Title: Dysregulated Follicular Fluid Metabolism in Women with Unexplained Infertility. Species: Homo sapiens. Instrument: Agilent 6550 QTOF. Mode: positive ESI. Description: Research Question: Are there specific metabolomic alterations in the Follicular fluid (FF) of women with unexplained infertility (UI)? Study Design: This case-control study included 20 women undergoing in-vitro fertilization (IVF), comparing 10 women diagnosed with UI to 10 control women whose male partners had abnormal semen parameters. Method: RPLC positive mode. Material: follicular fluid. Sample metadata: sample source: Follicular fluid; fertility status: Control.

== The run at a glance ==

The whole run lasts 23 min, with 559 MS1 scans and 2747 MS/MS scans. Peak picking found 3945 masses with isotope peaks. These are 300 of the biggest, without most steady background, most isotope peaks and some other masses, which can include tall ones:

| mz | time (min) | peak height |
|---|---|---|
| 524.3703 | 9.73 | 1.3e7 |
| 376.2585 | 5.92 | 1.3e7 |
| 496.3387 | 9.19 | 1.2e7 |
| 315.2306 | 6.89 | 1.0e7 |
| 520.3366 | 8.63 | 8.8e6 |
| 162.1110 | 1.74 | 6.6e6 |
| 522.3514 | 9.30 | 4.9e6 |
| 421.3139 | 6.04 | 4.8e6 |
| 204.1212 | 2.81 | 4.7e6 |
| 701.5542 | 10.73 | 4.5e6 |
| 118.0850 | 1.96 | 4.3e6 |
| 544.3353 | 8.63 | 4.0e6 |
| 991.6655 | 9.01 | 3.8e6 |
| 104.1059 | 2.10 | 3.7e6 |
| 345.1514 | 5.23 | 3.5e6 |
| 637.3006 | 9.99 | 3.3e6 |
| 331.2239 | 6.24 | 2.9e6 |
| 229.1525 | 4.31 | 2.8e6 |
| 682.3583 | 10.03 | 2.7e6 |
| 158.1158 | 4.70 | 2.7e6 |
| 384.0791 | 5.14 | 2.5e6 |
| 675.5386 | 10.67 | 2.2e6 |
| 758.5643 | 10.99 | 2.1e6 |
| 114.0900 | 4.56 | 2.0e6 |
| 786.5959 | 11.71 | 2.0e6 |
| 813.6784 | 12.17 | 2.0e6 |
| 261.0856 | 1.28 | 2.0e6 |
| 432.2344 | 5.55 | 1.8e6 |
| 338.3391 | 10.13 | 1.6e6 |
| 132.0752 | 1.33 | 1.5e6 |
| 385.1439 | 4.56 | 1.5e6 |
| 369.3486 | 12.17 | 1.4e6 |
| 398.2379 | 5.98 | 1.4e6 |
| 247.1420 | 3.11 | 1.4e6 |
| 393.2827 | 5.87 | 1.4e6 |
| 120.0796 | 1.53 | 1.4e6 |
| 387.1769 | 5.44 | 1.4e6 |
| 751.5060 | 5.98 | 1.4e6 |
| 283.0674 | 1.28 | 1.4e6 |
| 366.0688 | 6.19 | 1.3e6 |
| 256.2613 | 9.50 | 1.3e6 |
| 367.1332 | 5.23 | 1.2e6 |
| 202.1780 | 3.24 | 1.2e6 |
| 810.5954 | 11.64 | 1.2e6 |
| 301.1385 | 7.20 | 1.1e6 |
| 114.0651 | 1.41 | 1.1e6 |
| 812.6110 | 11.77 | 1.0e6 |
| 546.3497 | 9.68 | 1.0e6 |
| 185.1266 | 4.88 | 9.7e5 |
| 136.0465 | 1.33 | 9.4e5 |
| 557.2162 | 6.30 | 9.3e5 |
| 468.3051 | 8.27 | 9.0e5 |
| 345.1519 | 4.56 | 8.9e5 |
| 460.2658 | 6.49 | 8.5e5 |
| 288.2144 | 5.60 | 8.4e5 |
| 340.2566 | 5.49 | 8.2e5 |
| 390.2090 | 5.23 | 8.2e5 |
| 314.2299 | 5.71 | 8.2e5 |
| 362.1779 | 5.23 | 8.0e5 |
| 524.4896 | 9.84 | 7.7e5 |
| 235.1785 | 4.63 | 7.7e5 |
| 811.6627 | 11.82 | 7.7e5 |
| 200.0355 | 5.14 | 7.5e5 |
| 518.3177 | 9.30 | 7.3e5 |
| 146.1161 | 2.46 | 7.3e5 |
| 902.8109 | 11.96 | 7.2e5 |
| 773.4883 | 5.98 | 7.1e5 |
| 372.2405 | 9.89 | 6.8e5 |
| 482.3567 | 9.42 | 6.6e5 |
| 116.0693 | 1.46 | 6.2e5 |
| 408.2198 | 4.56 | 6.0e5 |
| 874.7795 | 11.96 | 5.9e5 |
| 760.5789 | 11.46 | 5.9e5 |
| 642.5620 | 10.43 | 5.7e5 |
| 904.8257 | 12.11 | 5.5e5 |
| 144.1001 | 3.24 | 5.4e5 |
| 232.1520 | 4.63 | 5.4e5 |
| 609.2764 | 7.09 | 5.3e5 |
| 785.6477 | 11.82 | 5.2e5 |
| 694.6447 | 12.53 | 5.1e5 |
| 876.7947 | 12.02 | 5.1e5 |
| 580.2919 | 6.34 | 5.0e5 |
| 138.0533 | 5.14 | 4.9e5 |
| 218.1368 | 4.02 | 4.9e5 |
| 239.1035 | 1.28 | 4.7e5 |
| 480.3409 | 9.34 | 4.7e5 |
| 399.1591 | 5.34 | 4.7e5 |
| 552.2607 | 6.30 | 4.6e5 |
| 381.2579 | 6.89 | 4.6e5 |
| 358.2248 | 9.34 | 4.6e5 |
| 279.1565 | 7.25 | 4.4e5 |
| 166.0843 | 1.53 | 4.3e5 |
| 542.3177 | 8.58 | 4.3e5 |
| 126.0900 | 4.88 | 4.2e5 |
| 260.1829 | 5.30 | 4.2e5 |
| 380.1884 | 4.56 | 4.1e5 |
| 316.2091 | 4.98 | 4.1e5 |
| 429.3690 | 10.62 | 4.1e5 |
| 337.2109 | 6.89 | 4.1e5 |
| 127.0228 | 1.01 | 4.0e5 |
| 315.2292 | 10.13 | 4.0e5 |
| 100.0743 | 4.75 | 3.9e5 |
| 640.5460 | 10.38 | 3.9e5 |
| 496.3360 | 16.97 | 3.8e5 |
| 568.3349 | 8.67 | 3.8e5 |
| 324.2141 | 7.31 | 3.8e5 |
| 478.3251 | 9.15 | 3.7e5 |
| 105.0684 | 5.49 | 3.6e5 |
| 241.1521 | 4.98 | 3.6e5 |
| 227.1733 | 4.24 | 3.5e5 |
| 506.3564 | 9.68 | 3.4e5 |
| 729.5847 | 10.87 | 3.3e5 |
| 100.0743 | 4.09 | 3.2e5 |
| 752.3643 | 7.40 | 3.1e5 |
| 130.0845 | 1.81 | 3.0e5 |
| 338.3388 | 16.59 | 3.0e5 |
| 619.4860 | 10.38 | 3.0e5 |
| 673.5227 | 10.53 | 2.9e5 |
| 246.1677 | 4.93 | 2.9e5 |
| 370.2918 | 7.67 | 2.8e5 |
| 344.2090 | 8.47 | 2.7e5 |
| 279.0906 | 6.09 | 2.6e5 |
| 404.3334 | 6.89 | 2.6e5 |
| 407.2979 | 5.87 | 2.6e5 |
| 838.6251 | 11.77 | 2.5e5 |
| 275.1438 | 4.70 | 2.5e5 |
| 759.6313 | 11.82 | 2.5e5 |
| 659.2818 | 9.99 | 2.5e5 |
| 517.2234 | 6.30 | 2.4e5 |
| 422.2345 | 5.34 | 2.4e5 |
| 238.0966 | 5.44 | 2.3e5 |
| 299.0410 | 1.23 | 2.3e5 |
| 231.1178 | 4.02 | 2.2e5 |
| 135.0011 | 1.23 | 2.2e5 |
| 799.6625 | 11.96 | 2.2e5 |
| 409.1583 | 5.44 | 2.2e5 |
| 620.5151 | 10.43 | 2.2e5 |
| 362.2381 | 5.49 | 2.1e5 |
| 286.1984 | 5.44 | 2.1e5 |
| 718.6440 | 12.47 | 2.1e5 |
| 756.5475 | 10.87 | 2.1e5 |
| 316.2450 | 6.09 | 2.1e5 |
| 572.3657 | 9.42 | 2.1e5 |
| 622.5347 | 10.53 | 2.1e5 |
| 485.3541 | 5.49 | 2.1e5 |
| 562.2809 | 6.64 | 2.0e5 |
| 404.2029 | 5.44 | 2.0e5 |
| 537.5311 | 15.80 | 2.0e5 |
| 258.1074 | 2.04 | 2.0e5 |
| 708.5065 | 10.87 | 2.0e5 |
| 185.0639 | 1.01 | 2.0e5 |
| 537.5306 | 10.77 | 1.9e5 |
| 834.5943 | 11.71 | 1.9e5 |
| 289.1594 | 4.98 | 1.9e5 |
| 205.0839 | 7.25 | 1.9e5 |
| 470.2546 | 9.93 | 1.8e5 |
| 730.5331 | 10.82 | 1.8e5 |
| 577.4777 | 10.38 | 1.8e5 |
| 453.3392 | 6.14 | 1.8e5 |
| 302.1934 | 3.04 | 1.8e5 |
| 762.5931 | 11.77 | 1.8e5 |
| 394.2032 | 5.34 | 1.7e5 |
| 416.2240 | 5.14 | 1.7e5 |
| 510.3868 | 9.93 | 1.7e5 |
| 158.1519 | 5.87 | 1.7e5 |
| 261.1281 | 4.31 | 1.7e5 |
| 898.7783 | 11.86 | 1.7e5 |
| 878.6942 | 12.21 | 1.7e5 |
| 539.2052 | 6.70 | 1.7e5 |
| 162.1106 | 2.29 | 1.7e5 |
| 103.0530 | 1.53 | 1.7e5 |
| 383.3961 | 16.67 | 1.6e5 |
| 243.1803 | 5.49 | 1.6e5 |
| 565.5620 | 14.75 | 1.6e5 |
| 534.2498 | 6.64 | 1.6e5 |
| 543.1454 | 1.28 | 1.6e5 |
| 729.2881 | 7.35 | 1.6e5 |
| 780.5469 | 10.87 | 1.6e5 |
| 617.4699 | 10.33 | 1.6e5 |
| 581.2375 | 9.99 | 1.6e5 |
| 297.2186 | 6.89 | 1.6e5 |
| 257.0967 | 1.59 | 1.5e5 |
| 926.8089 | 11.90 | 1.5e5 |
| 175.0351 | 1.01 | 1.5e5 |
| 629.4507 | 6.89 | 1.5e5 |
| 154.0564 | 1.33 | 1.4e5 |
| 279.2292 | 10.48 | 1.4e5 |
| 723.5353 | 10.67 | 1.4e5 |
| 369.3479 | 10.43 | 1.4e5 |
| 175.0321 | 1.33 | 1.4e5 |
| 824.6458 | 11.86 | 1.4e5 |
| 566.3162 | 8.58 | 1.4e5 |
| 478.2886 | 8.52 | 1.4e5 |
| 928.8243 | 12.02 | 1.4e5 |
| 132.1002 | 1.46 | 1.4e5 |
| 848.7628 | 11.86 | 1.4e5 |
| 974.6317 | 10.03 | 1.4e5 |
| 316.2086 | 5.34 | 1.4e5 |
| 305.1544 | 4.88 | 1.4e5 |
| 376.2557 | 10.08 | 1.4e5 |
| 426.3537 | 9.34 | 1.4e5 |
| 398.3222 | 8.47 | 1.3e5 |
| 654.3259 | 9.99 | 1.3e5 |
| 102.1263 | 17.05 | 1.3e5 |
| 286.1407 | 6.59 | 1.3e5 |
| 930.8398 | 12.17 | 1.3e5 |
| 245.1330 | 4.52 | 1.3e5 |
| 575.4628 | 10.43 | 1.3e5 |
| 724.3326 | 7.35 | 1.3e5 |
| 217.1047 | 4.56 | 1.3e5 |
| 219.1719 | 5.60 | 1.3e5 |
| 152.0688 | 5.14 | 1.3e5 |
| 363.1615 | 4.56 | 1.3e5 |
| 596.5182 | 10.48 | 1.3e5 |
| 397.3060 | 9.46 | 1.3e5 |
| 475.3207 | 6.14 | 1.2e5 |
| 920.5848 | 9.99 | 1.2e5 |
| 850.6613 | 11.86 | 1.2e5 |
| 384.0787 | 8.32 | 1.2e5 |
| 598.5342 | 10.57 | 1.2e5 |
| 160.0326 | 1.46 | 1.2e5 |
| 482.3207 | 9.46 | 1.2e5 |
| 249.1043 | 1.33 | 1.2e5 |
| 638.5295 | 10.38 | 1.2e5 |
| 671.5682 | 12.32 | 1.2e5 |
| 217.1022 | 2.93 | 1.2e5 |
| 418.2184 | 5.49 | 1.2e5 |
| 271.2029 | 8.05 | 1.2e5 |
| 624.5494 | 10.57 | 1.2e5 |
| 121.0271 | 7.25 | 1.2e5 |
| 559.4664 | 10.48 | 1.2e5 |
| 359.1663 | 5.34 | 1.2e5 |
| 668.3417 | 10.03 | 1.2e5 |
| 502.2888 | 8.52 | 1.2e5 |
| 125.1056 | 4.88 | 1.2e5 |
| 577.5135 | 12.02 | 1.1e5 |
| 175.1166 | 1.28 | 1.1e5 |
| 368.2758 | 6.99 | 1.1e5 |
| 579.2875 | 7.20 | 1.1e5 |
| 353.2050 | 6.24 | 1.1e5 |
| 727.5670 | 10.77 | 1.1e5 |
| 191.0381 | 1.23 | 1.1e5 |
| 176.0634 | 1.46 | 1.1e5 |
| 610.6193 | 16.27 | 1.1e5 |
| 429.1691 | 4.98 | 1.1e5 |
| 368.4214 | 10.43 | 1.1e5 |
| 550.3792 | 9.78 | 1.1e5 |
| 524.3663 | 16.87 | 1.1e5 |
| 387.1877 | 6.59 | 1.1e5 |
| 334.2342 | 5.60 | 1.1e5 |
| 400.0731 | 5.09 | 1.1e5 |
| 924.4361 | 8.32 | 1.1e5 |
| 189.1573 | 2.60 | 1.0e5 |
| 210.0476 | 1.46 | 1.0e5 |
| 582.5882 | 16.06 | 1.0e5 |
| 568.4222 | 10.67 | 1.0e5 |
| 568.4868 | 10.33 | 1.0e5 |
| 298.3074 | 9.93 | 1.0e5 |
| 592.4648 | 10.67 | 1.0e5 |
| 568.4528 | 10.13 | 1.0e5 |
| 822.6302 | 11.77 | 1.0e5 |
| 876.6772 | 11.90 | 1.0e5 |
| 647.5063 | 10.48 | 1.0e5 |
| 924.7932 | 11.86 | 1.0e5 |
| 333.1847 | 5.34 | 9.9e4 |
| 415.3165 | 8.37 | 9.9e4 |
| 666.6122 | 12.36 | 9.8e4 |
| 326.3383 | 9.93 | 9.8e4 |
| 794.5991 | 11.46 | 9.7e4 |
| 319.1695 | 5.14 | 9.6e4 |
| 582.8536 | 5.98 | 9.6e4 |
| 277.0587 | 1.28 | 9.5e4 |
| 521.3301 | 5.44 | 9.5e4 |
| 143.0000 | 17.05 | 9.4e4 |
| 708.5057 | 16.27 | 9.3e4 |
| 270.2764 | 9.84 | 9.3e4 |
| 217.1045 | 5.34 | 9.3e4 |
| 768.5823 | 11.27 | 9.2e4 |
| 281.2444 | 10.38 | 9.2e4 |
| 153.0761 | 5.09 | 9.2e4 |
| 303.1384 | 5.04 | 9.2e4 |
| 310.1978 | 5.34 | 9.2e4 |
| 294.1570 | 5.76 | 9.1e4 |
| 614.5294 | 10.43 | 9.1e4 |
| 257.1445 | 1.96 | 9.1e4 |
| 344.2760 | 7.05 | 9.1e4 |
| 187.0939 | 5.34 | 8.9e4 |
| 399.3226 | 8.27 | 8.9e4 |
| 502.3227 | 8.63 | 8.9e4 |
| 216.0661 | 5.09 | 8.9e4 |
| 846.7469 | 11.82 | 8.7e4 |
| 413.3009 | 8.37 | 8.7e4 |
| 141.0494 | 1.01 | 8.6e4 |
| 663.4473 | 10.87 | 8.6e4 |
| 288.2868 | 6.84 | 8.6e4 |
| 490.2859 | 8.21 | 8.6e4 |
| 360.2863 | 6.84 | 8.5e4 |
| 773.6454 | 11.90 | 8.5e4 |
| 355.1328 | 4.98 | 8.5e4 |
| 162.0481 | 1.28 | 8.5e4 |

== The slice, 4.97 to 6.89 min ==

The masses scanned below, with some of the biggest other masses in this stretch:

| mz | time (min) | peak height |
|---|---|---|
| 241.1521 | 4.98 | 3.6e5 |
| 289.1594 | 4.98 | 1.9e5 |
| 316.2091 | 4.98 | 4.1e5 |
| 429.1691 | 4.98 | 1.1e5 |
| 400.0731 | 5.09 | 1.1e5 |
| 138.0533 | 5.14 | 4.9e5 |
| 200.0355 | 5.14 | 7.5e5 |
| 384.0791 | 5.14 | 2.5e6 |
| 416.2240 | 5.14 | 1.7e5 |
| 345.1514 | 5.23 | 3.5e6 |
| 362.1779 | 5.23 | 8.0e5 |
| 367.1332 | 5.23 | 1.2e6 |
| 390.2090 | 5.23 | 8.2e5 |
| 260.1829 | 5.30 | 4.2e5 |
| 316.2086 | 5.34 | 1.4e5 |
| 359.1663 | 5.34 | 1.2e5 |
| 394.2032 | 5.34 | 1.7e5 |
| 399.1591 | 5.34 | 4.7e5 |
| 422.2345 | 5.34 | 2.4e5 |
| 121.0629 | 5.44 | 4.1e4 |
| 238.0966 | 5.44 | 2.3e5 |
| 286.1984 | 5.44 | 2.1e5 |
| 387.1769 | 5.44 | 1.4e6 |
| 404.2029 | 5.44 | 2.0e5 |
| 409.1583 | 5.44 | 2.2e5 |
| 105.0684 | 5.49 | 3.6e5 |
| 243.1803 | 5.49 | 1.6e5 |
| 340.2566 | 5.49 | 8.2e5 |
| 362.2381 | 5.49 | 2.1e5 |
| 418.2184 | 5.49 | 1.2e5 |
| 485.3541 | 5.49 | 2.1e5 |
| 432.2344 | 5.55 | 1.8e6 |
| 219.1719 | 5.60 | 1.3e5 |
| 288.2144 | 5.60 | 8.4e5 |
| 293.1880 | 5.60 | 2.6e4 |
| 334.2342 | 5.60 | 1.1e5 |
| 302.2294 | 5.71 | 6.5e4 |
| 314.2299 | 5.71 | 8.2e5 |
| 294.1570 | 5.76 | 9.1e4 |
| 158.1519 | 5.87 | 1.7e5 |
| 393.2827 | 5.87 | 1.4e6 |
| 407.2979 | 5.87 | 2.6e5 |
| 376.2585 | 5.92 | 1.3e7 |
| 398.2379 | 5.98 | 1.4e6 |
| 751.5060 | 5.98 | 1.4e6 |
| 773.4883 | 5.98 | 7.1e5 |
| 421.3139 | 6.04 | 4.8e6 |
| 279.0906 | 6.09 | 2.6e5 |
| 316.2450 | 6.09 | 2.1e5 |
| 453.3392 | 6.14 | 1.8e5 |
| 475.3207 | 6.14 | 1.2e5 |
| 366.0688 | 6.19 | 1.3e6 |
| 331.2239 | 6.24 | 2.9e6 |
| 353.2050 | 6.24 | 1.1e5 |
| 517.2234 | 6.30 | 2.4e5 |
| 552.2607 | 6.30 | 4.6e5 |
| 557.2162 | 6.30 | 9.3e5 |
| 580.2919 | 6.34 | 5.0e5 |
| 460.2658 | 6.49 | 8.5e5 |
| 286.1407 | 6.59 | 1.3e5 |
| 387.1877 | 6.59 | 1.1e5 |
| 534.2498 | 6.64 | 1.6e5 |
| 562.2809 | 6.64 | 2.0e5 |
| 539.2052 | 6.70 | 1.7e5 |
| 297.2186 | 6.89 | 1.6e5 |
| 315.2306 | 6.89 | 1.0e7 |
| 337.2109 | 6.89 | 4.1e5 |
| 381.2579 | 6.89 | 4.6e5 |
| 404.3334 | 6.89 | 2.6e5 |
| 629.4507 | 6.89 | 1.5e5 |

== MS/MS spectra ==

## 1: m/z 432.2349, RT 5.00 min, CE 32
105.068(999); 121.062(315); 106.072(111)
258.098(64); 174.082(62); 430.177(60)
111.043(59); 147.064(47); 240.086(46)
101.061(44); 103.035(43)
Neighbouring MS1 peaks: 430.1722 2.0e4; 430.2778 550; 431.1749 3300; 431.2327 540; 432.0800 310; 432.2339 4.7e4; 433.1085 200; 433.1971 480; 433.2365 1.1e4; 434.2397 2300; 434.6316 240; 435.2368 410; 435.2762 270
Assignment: Small ions: 111.043 C6H7O2+, 105.068 C8H9+.

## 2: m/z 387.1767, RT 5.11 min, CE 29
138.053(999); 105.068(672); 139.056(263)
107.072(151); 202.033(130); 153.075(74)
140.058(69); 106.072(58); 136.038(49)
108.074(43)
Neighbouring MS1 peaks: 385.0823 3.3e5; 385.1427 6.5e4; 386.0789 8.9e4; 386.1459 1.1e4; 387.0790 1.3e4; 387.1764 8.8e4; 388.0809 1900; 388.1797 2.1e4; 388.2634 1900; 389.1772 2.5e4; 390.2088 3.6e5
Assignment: Ion formula C22H27O6+; adduct and structure open. This scan alone may not settle the call.

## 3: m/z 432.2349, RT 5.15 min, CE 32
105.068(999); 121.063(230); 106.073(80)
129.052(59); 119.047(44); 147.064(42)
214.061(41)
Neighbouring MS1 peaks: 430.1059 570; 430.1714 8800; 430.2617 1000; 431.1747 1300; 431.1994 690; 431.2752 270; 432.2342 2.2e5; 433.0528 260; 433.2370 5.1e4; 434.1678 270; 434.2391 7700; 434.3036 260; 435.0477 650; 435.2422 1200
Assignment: Likely formula C24H30O6 ([M+NH4]+, ion C24H34NO6+).
Fragment ions:
  105.068 = C8H9+
  119.047 = C8H7O+
  121.063 = C8H9O+
  129.052 = C6H9O3+
  147.064 = C6H11O4+

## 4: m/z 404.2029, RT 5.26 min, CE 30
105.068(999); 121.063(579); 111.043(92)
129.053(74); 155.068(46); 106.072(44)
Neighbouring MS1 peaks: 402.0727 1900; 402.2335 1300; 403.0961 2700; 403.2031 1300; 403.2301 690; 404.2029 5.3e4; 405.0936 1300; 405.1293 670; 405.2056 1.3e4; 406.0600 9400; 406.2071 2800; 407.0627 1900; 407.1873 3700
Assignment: Likely formula C22H26O6 ([M+NH4]+, ion C22H30NO6+).
Fragment ions:
  105.068 = C8H9+
  111.043 = C6H7O2+
  121.063 = C8H9O+
  129.053 = C6H9O3+
  155.068 = C8H11O3+
Possible structures for C22H26O6 [M+NH4]+ (probability):
  Cc1ccc(C2OC3COC(c4ccc(C)cc4)OC3C(C(O)CO)O2)cc1 (0.47)
  Cc1ccc(C2OCC(C(O)C(O)C3COC(c4ccc(C)cc4)O3)O2)cc1 (0.09)
  Cc1ccccc1C1OC2COC(c3ccccc3C)OC2C(C(O)CO)O1 (0.04)
  Cc1ccc(C2OCC(C3OC(c4ccc(C)cc4)OC3C(O)CO)O2)cc1 (0.03)
  not listed (0.37)

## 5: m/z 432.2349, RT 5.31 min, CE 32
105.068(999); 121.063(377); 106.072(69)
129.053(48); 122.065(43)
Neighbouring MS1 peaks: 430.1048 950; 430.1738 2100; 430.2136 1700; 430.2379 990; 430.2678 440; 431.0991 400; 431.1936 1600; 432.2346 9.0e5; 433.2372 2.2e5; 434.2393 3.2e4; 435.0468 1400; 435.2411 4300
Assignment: Likely formula C24H30O6 ([M+NH4]+, ion C24H34NO6+).
Fragment ions:
  105.068 = C8H9+
  121.063 = C8H9O+
  129.053 = C6H9O3+

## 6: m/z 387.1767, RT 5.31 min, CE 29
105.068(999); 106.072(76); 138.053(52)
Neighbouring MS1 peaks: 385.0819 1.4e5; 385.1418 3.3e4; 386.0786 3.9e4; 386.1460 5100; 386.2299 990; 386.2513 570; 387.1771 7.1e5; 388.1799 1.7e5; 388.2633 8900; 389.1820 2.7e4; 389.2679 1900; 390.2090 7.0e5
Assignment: Likely formula C22H26O6 ([M+H]+, ion C22H27O6+).
Fragment ions:
  105.068 = C8H9+
Possible structures for C22H26O6 [M+H]+ (probability):
  Cc1ccc(C2OC3COC(c4ccc(C)cc4)OC3C(C(O)CO)O2)cc1 (0.55)
  Cc1ccc(C2OCC(C(O)C(O)C3COC(c4ccc(C)cc4)O3)O2)cc1 (0.04)
  not listed (0.41)

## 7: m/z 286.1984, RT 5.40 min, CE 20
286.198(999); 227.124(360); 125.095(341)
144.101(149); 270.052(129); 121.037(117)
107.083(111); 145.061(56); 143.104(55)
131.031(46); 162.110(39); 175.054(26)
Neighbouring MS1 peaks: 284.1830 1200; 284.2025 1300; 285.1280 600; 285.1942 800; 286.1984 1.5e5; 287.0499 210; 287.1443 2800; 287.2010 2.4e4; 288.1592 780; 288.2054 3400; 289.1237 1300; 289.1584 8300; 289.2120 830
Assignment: Ion formula C15H28NO4+; adduct and structure open. Class: Fatty Acyls.
Fragment ions:
  125.095 = C8H13O+
  143.104 = C8H15O2+
  144.101 = C7H14NO2+
  162.110 = C7H16NO3+
  227.124 = C12H19O4+
  286.198 = precursor

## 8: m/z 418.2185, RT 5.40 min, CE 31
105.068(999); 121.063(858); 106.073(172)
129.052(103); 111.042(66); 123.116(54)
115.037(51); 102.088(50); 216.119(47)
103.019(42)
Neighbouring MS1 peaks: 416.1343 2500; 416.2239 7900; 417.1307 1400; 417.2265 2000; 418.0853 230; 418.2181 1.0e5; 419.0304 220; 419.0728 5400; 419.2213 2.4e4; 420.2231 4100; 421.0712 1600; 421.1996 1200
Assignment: Likely formula C23H28O6 ([M+NH4]+, ion C23H32NO6+).
Fragment ions:
  105.068 = C8H9+
  111.042 = C6H7O2+
  115.037 = C5H7O3+
  121.063 = C8H9O+
  123.116 = C9H15+
Possible structures for C23H28O6 [M+NH4]+ (probability):
  Cc1ccc(C2OC(C(O)CO)C3OC(c4ccc(C)cc4)OC(C)C3O2)cc1 (in silico) (0.08)
  Cc1ccc(C2COC3COC(c4ccc(C)cc4)OC3C(C(O)CO)O2)cc1 (0.04)
  Cc1ccc(C2OC3COC(c4ccc(C)c(C)c4)OC3C(C(O)CO)O2)cc1 (0.04)
  not listed (0.84)

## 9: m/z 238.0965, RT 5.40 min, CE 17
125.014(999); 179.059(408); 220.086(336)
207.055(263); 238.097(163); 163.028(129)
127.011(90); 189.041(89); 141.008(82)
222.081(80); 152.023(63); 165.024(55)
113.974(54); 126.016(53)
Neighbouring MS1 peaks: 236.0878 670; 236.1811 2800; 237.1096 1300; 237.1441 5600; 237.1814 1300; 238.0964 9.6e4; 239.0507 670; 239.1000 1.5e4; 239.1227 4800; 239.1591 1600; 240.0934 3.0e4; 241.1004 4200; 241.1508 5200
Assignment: Best structure, with high confidence: Ketamine, CNC1(c2ccccc2Cl)CCCCC1=O (C13H16ClNO, [M+H]+). Class: Benzene and substituted derivatives.
Fragment ions:
  125.014 = C7H6Cl+ chlorobenzyl
  141.008 = C7H6ClO+
  163.028 = C10H8Cl+
  179.059 = C11H12Cl+
  207.055 = C12H12ClO+
  220.086 = C13H15ClN+
  238.097 = precursor
Possible structures for C13H16ClNO [M+H]+ (probability):
  Ketamine, CNC1(c2ccccc2Cl)CCCCC1=O (0.92)
  not listed (0.08)

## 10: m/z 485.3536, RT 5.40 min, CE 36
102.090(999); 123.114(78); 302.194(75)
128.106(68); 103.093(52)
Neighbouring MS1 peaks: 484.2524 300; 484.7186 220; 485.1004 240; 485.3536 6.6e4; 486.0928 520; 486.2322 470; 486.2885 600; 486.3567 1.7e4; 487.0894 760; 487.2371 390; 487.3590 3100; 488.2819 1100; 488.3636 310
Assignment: Likely formula C26H48N2O6 ([M+H]+, ion C26H49N2O6+). Class: Piperidines.
Fragment ions:
  102.090 = C5H12NO+
  128.106 = C7H14NO+
  302.194 = C15H28NO5+
Possible structures for C26H48N2O6 [M+H]+ (probability):
  CC1(C)CC(OC(=O)CCC(=O)OC2CC(C)(C)N(CCO)C(C)(C)C2)CC(C)(C)N1CCO (0.60)
  CCON1C(C)(C)CC(OC(=O)CCC(=O)OC2CC(C)(C)N(OCC)C(C)(C)C2)CC1(C)C (0.04)
  not listed (0.36)

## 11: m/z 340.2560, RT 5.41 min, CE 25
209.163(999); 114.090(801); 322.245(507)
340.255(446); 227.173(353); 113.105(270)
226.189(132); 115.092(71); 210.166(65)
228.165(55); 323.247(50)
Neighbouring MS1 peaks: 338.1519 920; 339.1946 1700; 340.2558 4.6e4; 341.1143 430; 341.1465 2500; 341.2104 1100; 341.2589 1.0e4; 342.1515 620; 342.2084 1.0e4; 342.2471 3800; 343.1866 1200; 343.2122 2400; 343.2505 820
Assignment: Likely formula C18H33N3O3 ([M+H]+, ion C18H34N3O3+). Class: Lactams.
Fragment ions:
  113.105 = C6H13N2+
  114.090 = C6H12NO+
  209.163 = C12H21N2O+
  226.189 = C12H24N3O+
  227.173 = C12H23N2O2+
  322.245 = C18H32N3O2+
  340.255 = precursor
Possible structures for C18H33N3O3 [M+H]+ (probability):
  O=C1CCCCCNC(=O)CCCCCNC(=O)CCCCCN1 (0.56)
  not listed (0.44)

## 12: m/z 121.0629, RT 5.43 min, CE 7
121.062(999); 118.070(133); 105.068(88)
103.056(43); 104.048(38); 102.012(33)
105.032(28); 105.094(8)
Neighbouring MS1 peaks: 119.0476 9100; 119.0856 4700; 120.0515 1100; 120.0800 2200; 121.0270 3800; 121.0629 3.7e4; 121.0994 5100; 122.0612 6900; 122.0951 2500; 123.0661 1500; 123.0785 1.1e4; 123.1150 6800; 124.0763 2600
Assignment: Elutes with scan 4, whose fragments include this mass, so it may be a piece formed before the scan. Without that clue: Tentative composition C8H9O+. May be an in-source fragment.

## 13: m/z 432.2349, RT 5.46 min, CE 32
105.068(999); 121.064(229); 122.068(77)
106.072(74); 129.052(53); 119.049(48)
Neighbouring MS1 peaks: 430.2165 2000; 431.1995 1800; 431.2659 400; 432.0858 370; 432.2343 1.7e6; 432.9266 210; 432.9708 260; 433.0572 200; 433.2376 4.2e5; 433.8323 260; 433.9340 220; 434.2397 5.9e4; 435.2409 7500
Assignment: Likely formula C24H30O6 ([M+NH4]+, ion C24H34NO6+).
Fragment ions:
  105.068 = C8H9+
  121.064 = C8H9O+
  129.052 = C6H9O3+

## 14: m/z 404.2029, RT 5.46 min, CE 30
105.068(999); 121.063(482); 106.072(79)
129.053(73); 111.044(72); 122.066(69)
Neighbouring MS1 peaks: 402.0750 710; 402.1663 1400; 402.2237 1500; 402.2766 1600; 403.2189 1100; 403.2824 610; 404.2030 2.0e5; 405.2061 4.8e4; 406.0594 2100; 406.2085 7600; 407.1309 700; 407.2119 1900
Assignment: Likely formula C22H26O6 ([M+NH4]+, ion C22H30NO6+).
Fragment ions:
  105.068 = C8H9+
  111.044 = C6H7O2+
  121.063 = C8H9O+
  129.053 = C6H9O3+
Possible structures for C22H26O6 [M+NH4]+ (probability):
  Cc1ccc(C2OC3COC(c4ccc(C)cc4)OC3C(C(O)CO)O2)cc1 (0.47)
  Cc1ccc(C2OCC(C(O)C(O)C3COC(c4ccc(C)cc4)O3)O2)cc1 (0.09)
  Cc1ccccc1C1OC2COC(c3ccccc3C)OC2C(C(O)CO)O1 (0.04)
  Cc1ccc(C2OCC(C3OC(c4ccc(C)cc4)OC3C(O)CO)O2)cc1 (0.03)
  not listed (0.37)

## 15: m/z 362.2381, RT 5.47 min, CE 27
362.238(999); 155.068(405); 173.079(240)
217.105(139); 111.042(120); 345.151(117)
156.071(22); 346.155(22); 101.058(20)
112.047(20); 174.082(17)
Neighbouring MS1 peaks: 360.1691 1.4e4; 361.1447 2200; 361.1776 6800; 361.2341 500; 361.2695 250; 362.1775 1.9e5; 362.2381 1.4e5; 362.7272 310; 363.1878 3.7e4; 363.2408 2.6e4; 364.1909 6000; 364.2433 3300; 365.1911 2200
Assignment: Elutes with scan 11, and the two masses fit one molecule, C18H33N3O3, as [M+H]+ there and [M+Na]+ here. [M+Na]+ of C18H33N3O3, probably O=C1CCCCCNC(=O)CCCCCNC(=O)CCCCCN1. Class: Lactams. Another ion of the same compound would help confirm this. The spectrum may be mixed.
Fragment ions:
  101.058 = C5H9O2+
  111.042 = C6H7O2+
  155.068 = C8H11O3+
  173.079 = C9H12NNaO+•
  217.105 = C11H16NNaO2+•
  362.238 = precursor

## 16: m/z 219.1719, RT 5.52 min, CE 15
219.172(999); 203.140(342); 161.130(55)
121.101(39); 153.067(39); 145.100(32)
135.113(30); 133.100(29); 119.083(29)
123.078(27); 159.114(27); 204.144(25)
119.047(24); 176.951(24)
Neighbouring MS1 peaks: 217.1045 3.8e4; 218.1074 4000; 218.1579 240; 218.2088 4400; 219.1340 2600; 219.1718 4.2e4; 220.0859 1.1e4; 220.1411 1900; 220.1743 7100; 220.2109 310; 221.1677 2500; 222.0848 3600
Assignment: Ion formula C15H23O+; adduct and structure open.
Fragment ions:
  119.047 = C8H7O+
  121.101 = C9H13+
  133.100 = C10H13+
  145.100 = C11H13+
  161.130 = C12H17+
  203.140 = C14H19O+
  219.172 = precursor

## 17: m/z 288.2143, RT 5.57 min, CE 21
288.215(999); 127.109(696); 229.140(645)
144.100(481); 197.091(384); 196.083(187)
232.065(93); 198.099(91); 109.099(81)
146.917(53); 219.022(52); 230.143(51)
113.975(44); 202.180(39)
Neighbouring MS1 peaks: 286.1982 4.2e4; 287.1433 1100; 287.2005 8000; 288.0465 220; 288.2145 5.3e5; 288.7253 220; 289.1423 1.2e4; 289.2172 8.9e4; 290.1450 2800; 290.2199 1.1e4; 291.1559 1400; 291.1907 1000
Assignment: Ion formula C15H30NO4+; adduct and structure open. Class: Fatty Acyls.
Fragment ions:
  109.099 = C8H13+
  127.109 = C8H15O+
  144.100 = C7H14NO2+
  229.140 = C12H21O4+
  288.215 = precursor

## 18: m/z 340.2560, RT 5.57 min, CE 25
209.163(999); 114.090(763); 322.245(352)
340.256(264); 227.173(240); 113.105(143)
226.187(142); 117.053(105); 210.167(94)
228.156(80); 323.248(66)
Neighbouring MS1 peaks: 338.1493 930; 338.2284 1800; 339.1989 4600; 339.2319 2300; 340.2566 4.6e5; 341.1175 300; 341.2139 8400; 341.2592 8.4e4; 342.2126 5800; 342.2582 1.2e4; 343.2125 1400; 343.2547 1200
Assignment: Comes out with scan 15, and together they fit one molecule, C18H33N3O3, as [M+Na]+ there and [M+H]+ here. So this ion is probably C18H34N3O3+.
Fragment ions:
  113.105 = C6H13N2+
  114.090 = C6H12NO+
  117.053 = C5H9O3+
  209.163 = C12H21N2O+
  227.173 = C12H23N2O2+
  228.156 = C12H22NO3+
  322.245 = C18H32N3O2+
  340.256 = precursor
Possible structures for C18H33N3O3 [M+H]+ (probability):
  O=C1CCCCCNC(=O)CCCCCNC(=O)CCCCCN1 (0.56)
  not listed (0.44)

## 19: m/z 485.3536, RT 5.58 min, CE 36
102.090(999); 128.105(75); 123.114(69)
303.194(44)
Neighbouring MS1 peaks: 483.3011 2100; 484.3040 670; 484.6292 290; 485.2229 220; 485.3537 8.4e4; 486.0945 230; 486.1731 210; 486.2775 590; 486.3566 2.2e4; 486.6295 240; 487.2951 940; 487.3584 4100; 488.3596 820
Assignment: Likely formula C26H48N2O6 ([M+H]+, ion C26H49N2O6+). Class: Piperidines.
Fragment ions:
  102.090 = C5H12NO+
  128.105 = C7H14NO+
Possible structures for C26H48N2O6 [M+H]+ (probability):
  CC1(C)CC(OC(=O)CCC(=O)OC2CC(C)(C)N(CCO)C(C)(C)C2)CC(C)(C)N1CCO (0.59)
  CCON1C(C)(C)CC(OC(=O)CCC(=O)OC2CC(C)(C)N(OCC)C(C)(C)C2)CC1(C)C (0.04)
  not listed (0.37)

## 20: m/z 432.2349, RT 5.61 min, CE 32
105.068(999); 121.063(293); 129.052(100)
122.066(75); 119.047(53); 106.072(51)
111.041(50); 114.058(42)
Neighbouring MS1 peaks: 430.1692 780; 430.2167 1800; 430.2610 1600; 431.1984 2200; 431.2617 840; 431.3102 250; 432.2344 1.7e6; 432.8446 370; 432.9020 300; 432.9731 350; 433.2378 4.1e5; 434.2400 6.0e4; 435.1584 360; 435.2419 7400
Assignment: Likely formula C24H30O6 ([M+NH4]+, ion C24H34NO6+).
Fragment ions:
  105.068 = C8H9+
  119.047 = C8H7O+
  121.063 = C8H9O+
  129.052 = C6H9O3+

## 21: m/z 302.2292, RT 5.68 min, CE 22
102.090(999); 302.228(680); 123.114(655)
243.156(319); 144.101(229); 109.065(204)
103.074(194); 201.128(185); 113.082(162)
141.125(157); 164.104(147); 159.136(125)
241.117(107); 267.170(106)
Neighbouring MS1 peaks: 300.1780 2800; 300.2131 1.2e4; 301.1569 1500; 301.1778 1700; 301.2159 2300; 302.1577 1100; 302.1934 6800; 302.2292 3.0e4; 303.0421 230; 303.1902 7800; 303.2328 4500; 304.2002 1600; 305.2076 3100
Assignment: A weak lead: CAR 9:0, C16H31NO4, [M+H]+. This scan alone may not settle the call.
Fragment ions:
  102.090 = C5H12NO+
  103.074 = C5H11O2+
  141.125 = C9H17O+
  159.136 = C9H19O2+
  243.156 = C13H23O4+
  302.228 = precursor

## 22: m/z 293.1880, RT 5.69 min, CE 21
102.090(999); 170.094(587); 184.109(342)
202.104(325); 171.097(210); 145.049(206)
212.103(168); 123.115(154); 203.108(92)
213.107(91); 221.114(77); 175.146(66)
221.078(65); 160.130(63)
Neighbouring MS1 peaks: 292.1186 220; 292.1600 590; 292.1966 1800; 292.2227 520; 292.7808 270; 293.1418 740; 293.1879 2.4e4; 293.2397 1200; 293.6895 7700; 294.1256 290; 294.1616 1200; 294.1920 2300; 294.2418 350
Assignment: Reads as multiply charged ion. Another ion of the same compound would help confirm this.

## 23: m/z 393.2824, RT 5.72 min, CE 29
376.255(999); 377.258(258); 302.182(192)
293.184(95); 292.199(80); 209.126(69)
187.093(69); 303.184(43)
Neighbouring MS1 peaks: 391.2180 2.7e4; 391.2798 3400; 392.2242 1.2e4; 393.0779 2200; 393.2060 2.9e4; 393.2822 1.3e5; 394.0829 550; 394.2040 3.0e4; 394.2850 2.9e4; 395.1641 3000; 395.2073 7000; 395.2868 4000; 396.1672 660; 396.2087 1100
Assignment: Likely formula C21H33N3O3 ([M+NH4]+, ion C21H37N4O3+). Class: Benzene and substituted derivatives.
Fragment ions:
  209.126 = C11H17N2O2+
  292.199 = C16H26N3O2+
  293.184 = C16H25N2O3+
  376.255 = C21H34N3O3+
Possible structures for C21H33N3O3 [M+NH4]+ (probability):
  CC(C)(C)C(=O)Nc1cc(NC(=O)C(C)(C)C)cc(NC(=O)C(C)(C)C)c1 (0.54)
  N-[3,5-bis(2-methylbutanoylamino)phenyl]-2-methylbutanamide, CCC(C)C(=O)Nc1cc(NC(=O)C(C)CC)cc(NC(=O)C(C)CC)c1 (0.05)
  not listed (0.41)

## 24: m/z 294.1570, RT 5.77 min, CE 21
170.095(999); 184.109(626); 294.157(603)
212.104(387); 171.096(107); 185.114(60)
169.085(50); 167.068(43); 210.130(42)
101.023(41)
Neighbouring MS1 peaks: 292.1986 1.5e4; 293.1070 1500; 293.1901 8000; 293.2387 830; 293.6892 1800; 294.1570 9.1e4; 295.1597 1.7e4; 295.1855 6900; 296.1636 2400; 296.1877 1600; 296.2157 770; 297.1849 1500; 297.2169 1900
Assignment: [M+H]+ of C18H19N3O; best candidate, uncertain: ondansetron, Cc1nccn1CC1CCc2c(c3ccccc3n2C)C1=O. Class: Indoles and derivatives.
Fragment ions:
  170.095 = C12H12N+
  184.109 = C13H14N+
  212.104 = C14H14NO+
  294.157 = precursor
Possible structures for C18H19N3O [M+H]+ (probability):
  ondansetron, Cc1nccn1CC1CCc2c(c3ccccc3n2C)C1=O (0.70)
  not listed (0.30)

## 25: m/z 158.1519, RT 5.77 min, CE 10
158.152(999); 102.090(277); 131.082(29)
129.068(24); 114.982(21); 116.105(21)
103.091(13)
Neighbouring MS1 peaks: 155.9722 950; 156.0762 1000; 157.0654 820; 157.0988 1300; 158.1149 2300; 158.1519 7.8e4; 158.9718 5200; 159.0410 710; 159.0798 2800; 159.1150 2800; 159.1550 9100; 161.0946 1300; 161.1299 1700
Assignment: Likely formula C9H19NO ([M+H]+, ion C9H20NO+). This scan alone may not settle the call.
Fragment ions:
  102.090 = C5H12NO+
  116.105 = C6H14NO+
  158.152 = precursor

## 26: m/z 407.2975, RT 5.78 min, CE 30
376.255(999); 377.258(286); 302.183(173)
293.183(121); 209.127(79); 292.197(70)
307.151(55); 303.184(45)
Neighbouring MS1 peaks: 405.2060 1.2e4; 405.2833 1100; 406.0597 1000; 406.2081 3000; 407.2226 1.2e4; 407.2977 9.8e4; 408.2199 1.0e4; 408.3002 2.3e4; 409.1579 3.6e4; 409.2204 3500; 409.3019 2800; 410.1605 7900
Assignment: Losses from the precursor: CH5N to 376.255. Formula candidates: C22H39N4O3+, score 0.29.

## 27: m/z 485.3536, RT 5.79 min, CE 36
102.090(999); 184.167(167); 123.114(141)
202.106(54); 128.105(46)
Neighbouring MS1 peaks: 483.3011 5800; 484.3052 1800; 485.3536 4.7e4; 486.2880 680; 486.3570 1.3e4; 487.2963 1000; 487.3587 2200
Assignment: Likely formula C26H48N2O6 ([M+H]+, ion C26H49N2O6+). Class: Piperidines.
Fragment ions:
  102.090 = C5H12NO+
  128.105 = C7H14NO+
  184.167 = C11H22NO+
  202.106 = C9H16NO4+
Possible structures for C26H48N2O6 [M+H]+ (probability):
  CC1(C)CC(OC(=O)CCC(=O)OC2CC(C)(C)N(CCO)C(C)(C)C2)CC(C)(C)N1CCO (0.58)
  CCON1C(C)(C)CC(OC(=O)CCC(=O)OC2CC(C)(C)N(OCC)C(C)(C)C2)CC1(C)C (0.04)
  not listed (0.38)

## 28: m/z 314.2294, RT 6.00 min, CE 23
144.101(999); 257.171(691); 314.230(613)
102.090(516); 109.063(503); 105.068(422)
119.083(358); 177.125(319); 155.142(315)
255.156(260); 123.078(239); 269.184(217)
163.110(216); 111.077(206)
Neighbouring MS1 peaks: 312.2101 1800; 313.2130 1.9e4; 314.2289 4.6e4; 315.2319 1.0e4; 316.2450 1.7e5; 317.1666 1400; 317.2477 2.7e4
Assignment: Tentative composition C17H32NO4+.
Fragment ions:
  102.090 = C5H12NO+
  105.068 = C8H9+
  109.063 = C7H9O+
  119.083 = C9H11+
  123.078 = C8H11O+
  144.101 = C7H14NO2+
  163.110 = C11H15O+
  255.156 = C14H23O4+
  257.171 = C14H25O4+
  314.230 = precursor

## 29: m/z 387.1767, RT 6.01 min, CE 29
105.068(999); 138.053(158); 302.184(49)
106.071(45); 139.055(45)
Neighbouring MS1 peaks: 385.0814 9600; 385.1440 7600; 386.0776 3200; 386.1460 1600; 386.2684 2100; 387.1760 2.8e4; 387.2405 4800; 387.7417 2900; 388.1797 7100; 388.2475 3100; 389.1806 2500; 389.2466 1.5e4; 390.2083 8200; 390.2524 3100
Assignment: Likely formula C22H26O6 ([M+H]+, ion C22H27O6+).
Fragment ions:
  105.068 = C8H9+
Possible structures for C22H26O6 [M+H]+ (probability):
  Cc1ccc(C2OC3COC(c4ccc(C)cc4)OC3C(C(O)CO)O2)cc1 (0.55)
  Cc1ccc(C2OCC(C(O)C(O)C3COC(c4ccc(C)cc4)O3)O2)cc1 (0.04)
  not listed (0.41)

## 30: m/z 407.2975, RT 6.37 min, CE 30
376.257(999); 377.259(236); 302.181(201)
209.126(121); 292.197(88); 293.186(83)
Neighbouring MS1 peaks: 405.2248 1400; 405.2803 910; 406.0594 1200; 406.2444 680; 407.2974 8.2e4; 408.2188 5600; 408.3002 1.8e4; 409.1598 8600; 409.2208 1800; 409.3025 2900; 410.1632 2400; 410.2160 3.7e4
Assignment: Formula candidates: C22H39N4O3+, score 0.16.

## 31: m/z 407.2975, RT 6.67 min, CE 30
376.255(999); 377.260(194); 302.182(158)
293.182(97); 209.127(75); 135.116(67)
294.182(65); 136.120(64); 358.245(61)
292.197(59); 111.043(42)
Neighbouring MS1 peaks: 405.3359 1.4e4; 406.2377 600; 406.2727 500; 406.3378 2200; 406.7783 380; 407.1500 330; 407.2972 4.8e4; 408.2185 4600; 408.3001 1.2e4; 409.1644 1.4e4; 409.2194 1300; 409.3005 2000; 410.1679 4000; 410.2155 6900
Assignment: Losses from the precursor: CH5N to 376.255. Small ions: 135.116 C10H15+. Formula candidates: C22H39N4O3+, score 0.16.

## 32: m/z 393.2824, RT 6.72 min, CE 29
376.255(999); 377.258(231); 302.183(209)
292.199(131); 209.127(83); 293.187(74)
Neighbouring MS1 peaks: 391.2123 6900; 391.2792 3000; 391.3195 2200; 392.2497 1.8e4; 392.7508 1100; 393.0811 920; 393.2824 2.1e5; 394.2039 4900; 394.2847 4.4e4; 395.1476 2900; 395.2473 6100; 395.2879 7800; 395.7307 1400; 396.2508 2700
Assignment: Likely formula C21H33N3O3 ([M+NH4]+, ion C21H37N4O3+). Class: Benzene and substituted derivatives.
Fragment ions:
  209.127 = C11H17N2O2+
  292.199 = C16H26N3O2+
  302.183 = C19H26O3+•
  376.255 = C21H34N3O3+
Possible structures for C21H33N3O3 [M+NH4]+ (probability):
  CC(C)(C)C(=O)Nc1cc(NC(=O)C(C)(C)C)cc(NC(=O)C(C)(C)C)c1 (0.54)
  N-[3,5-bis(2-methylbutanoylamino)phenyl]-2-methylbutanamide, CCC(C)C(=O)Nc1cc(NC(=O)C(C)CC)cc(NC(=O)C(C)CC)c1 (0.05)
  not listed (0.41)

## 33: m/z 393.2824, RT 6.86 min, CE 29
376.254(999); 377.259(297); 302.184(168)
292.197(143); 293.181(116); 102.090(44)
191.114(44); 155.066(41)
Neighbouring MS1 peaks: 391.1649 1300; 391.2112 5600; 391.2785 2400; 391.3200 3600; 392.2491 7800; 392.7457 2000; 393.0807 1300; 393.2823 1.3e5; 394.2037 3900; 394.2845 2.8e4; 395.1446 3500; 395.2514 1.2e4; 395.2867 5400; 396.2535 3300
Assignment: Likely formula C21H33N3O3 ([M+NH4]+, ion C21H37N4O3+).
Fragment ions:
  102.090 = C5H12NO+
  292.197 = C16H26N3O2+
  293.181 = C16H25N2O3+
  302.184 = C19H26O3+•
  376.254 = C21H34N3O3+
Possible structures for C21H33N3O3 [M+NH4]+ (probability):
  CC(C)(C)C(=O)Nc1cc(NC(=O)C(C)(C)C)cc(NC(=O)C(C)(C)C)c1 (0.53)
  N-[3,5-bis(2-methylbutanoylamino)phenyl]-2-methylbutanamide, CCC(C)C(=O)Nc1cc(NC(=O)C(C)CC)cc(NC(=O)C(C)CC)c1 (0.05)
  not listed (0.42)

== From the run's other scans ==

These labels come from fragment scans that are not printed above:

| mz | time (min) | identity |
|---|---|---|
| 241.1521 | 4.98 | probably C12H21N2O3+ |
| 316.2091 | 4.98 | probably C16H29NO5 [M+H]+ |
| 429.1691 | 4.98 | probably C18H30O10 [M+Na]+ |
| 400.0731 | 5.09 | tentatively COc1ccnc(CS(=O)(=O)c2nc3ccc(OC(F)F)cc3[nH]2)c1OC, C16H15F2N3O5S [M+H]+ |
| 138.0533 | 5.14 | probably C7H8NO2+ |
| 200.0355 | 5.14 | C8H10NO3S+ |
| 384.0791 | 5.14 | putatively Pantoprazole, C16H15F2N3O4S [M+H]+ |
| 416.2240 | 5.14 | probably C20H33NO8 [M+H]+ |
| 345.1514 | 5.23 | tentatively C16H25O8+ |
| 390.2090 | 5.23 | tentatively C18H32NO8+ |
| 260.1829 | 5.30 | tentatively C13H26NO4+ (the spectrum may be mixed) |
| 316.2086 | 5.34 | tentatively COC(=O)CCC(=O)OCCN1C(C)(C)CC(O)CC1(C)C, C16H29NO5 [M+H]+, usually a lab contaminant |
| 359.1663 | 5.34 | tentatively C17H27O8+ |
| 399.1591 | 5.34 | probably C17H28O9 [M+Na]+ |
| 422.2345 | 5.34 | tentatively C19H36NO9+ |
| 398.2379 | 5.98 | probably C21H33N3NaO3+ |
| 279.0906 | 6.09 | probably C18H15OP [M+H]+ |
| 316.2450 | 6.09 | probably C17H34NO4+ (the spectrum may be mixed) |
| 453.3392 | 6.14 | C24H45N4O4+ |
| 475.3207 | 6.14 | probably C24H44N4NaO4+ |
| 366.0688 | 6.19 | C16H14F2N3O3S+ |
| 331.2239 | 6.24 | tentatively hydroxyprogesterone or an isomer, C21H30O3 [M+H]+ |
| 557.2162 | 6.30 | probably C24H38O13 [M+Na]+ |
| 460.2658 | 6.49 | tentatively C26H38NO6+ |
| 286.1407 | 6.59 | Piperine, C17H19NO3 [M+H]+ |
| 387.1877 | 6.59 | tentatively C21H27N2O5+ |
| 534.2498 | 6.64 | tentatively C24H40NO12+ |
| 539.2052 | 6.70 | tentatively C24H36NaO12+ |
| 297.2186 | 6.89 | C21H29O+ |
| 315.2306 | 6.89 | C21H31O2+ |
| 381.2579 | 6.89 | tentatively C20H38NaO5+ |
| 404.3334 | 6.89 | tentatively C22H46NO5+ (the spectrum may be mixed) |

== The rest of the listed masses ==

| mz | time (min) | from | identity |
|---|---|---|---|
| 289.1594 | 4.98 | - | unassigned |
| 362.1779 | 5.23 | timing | probably [M+NH4]+ of the molecule that gives 345.1514 (tentatively C16H24O8) |
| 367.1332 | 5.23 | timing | probably [M+Na]+ of the molecule that gives 345.1514 (tentatively C16H24O8) |
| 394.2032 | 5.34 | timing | probably [M+NH4]+ of the molecule that gives 399.1591 (C17H28O9) |
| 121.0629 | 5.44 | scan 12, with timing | C8H9O+, probably an in-source fragment of the molecule that gives 404.2029 (C22H26O6) |
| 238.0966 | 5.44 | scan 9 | Ketamine, C13H16ClNO [M+H]+ |
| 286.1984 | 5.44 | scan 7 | C15H28NO4+ |
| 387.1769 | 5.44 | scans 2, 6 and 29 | probably C22H26O6 [M+H]+ |
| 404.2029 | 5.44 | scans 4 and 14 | probably C22H26O6 [M+NH4]+ |
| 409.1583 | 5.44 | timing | probably [M+Na]+ of the molecule that gives 387.1769 (C22H26O6) |
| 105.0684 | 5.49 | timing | probably an in-source fragment of the molecule that gives 387.1769 (C22H26O6) |
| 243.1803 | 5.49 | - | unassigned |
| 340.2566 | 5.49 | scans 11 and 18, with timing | probably [M+H]+ of the molecule that gives 362.2381 (likely O=C1CCCCCNC(=O)CCCCCNC(=O)CCCCCN1), usually a lab contaminant |
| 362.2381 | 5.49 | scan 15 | likely O=C1CCCCCNC(=O)CCCCCNC(=O)CCCCCN1, C18H33N3O3 [M+Na]+ (the spectrum may be mixed), usually a lab contaminant |
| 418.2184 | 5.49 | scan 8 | probably C23H28O6 [M+NH4]+ |
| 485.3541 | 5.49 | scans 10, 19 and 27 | probably C26H48N2O6 [M+H]+ |
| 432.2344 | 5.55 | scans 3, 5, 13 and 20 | probably C24H30O6 [M+NH4]+ |
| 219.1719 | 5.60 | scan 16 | C15H23O+ |
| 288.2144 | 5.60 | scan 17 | C15H30NO4+ |
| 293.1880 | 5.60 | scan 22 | probably a multiply charged ion |
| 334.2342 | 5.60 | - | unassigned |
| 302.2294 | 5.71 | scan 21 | tentatively CAR 9:0, C16H31NO4 [M+H]+ |
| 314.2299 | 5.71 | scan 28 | tentatively C17H32NO4+ |
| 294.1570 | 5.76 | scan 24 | tentatively ondansetron, C18H19N3O [M+H]+ |
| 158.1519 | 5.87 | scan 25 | probably C9H19NO [M+H]+ |
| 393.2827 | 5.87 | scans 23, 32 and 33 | probably C21H33N3O3 [M+NH4]+ |
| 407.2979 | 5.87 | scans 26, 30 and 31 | unassigned |
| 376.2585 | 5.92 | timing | probably [M+H]+ of the molecule that gives 393.2827 (C21H33N3O3) |
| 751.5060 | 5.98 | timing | probably [2M+H]+ of the molecule that gives 398.2379 (C21H33N3O3) |
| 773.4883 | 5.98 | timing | probably [2M+Na]+ of the molecule that gives 398.2379 (C21H33N3O3) |
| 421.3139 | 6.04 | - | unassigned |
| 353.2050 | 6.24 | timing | probably [M+Na]+ of the molecule that gives 331.2239 (tentatively hydroxyprogesterone or an isomer) |
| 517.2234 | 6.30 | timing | probably [M+H-H2O]+ of the molecule that gives 557.2162 (C24H38O13) |
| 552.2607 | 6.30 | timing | probably [M+NH4]+ of the molecule that gives 557.2162 (C24H38O13) |
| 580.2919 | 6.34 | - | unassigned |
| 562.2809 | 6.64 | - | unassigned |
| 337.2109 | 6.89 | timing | probably [M+Na]+ of the molecule that gives 315.2306 (C21H30O2) |
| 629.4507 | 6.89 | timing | probably [2M+H]+ of the molecule that gives 315.2306 (C21H30O2) |

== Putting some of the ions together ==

- At 5.23 min, 3 masses probably come from one molecule, C16H24O8: 345.1514 [M+H]+, 367.1332 [M+Na]+ and 362.1779 [M+NH4]+.
- At 5.34 min, 2 masses probably come from one molecule, C17H28O9: 399.1591 [M+Na]+ and 394.2032 [M+NH4]+.
- At 5.44 min, 3 masses probably come from one molecule, C22H26O6: 387.1769 [M+H]+, 409.1583 [M+Na]+ and 105.0684 fragment.
- At 5.44 min, 2 masses probably come from one molecule, C22H26O6: 404.2029 [M+NH4]+ and 121.0629 fragment.
- At 5.49 min, 2 masses probably come from one molecule, likely O=C1CCCCCNC(=O)CCCCCNC(=O)CCCCCN1 (C18H33N3O3), usually a lab contaminant: 362.2381 [M+Na]+ and 340.2566 [M+H]+.
- At 5.87 min, 2 masses probably come from one molecule, C21H33N3O3: 393.2827 [M+NH4]+ and 376.2585 [M+H]+.
- At 5.98 min, 3 masses probably come from one molecule, C21H33N3O3: 398.2379 [M+Na]+, 751.5060 [2M+H]+ and 773.4883 [2M+Na]+.
- At 6.24 min, 2 masses probably come from one molecule, tentatively hydroxyprogesterone or an isomer (C21H30O3): 331.2239 [M+H]+ and 353.2050 [M+Na]+.
- At 6.30 min, 3 masses probably come from one molecule, C24H38O13: 557.2162 [M+Na]+, 552.2607 [M+NH4]+ and 517.2234 [M+H-H2O]+.
- At 6.89 min, 3 masses probably come from one molecule, C21H30O2: 315.2306 [M+H]+, 337.2109 [M+Na]+ and 629.4507 [2M+H]+.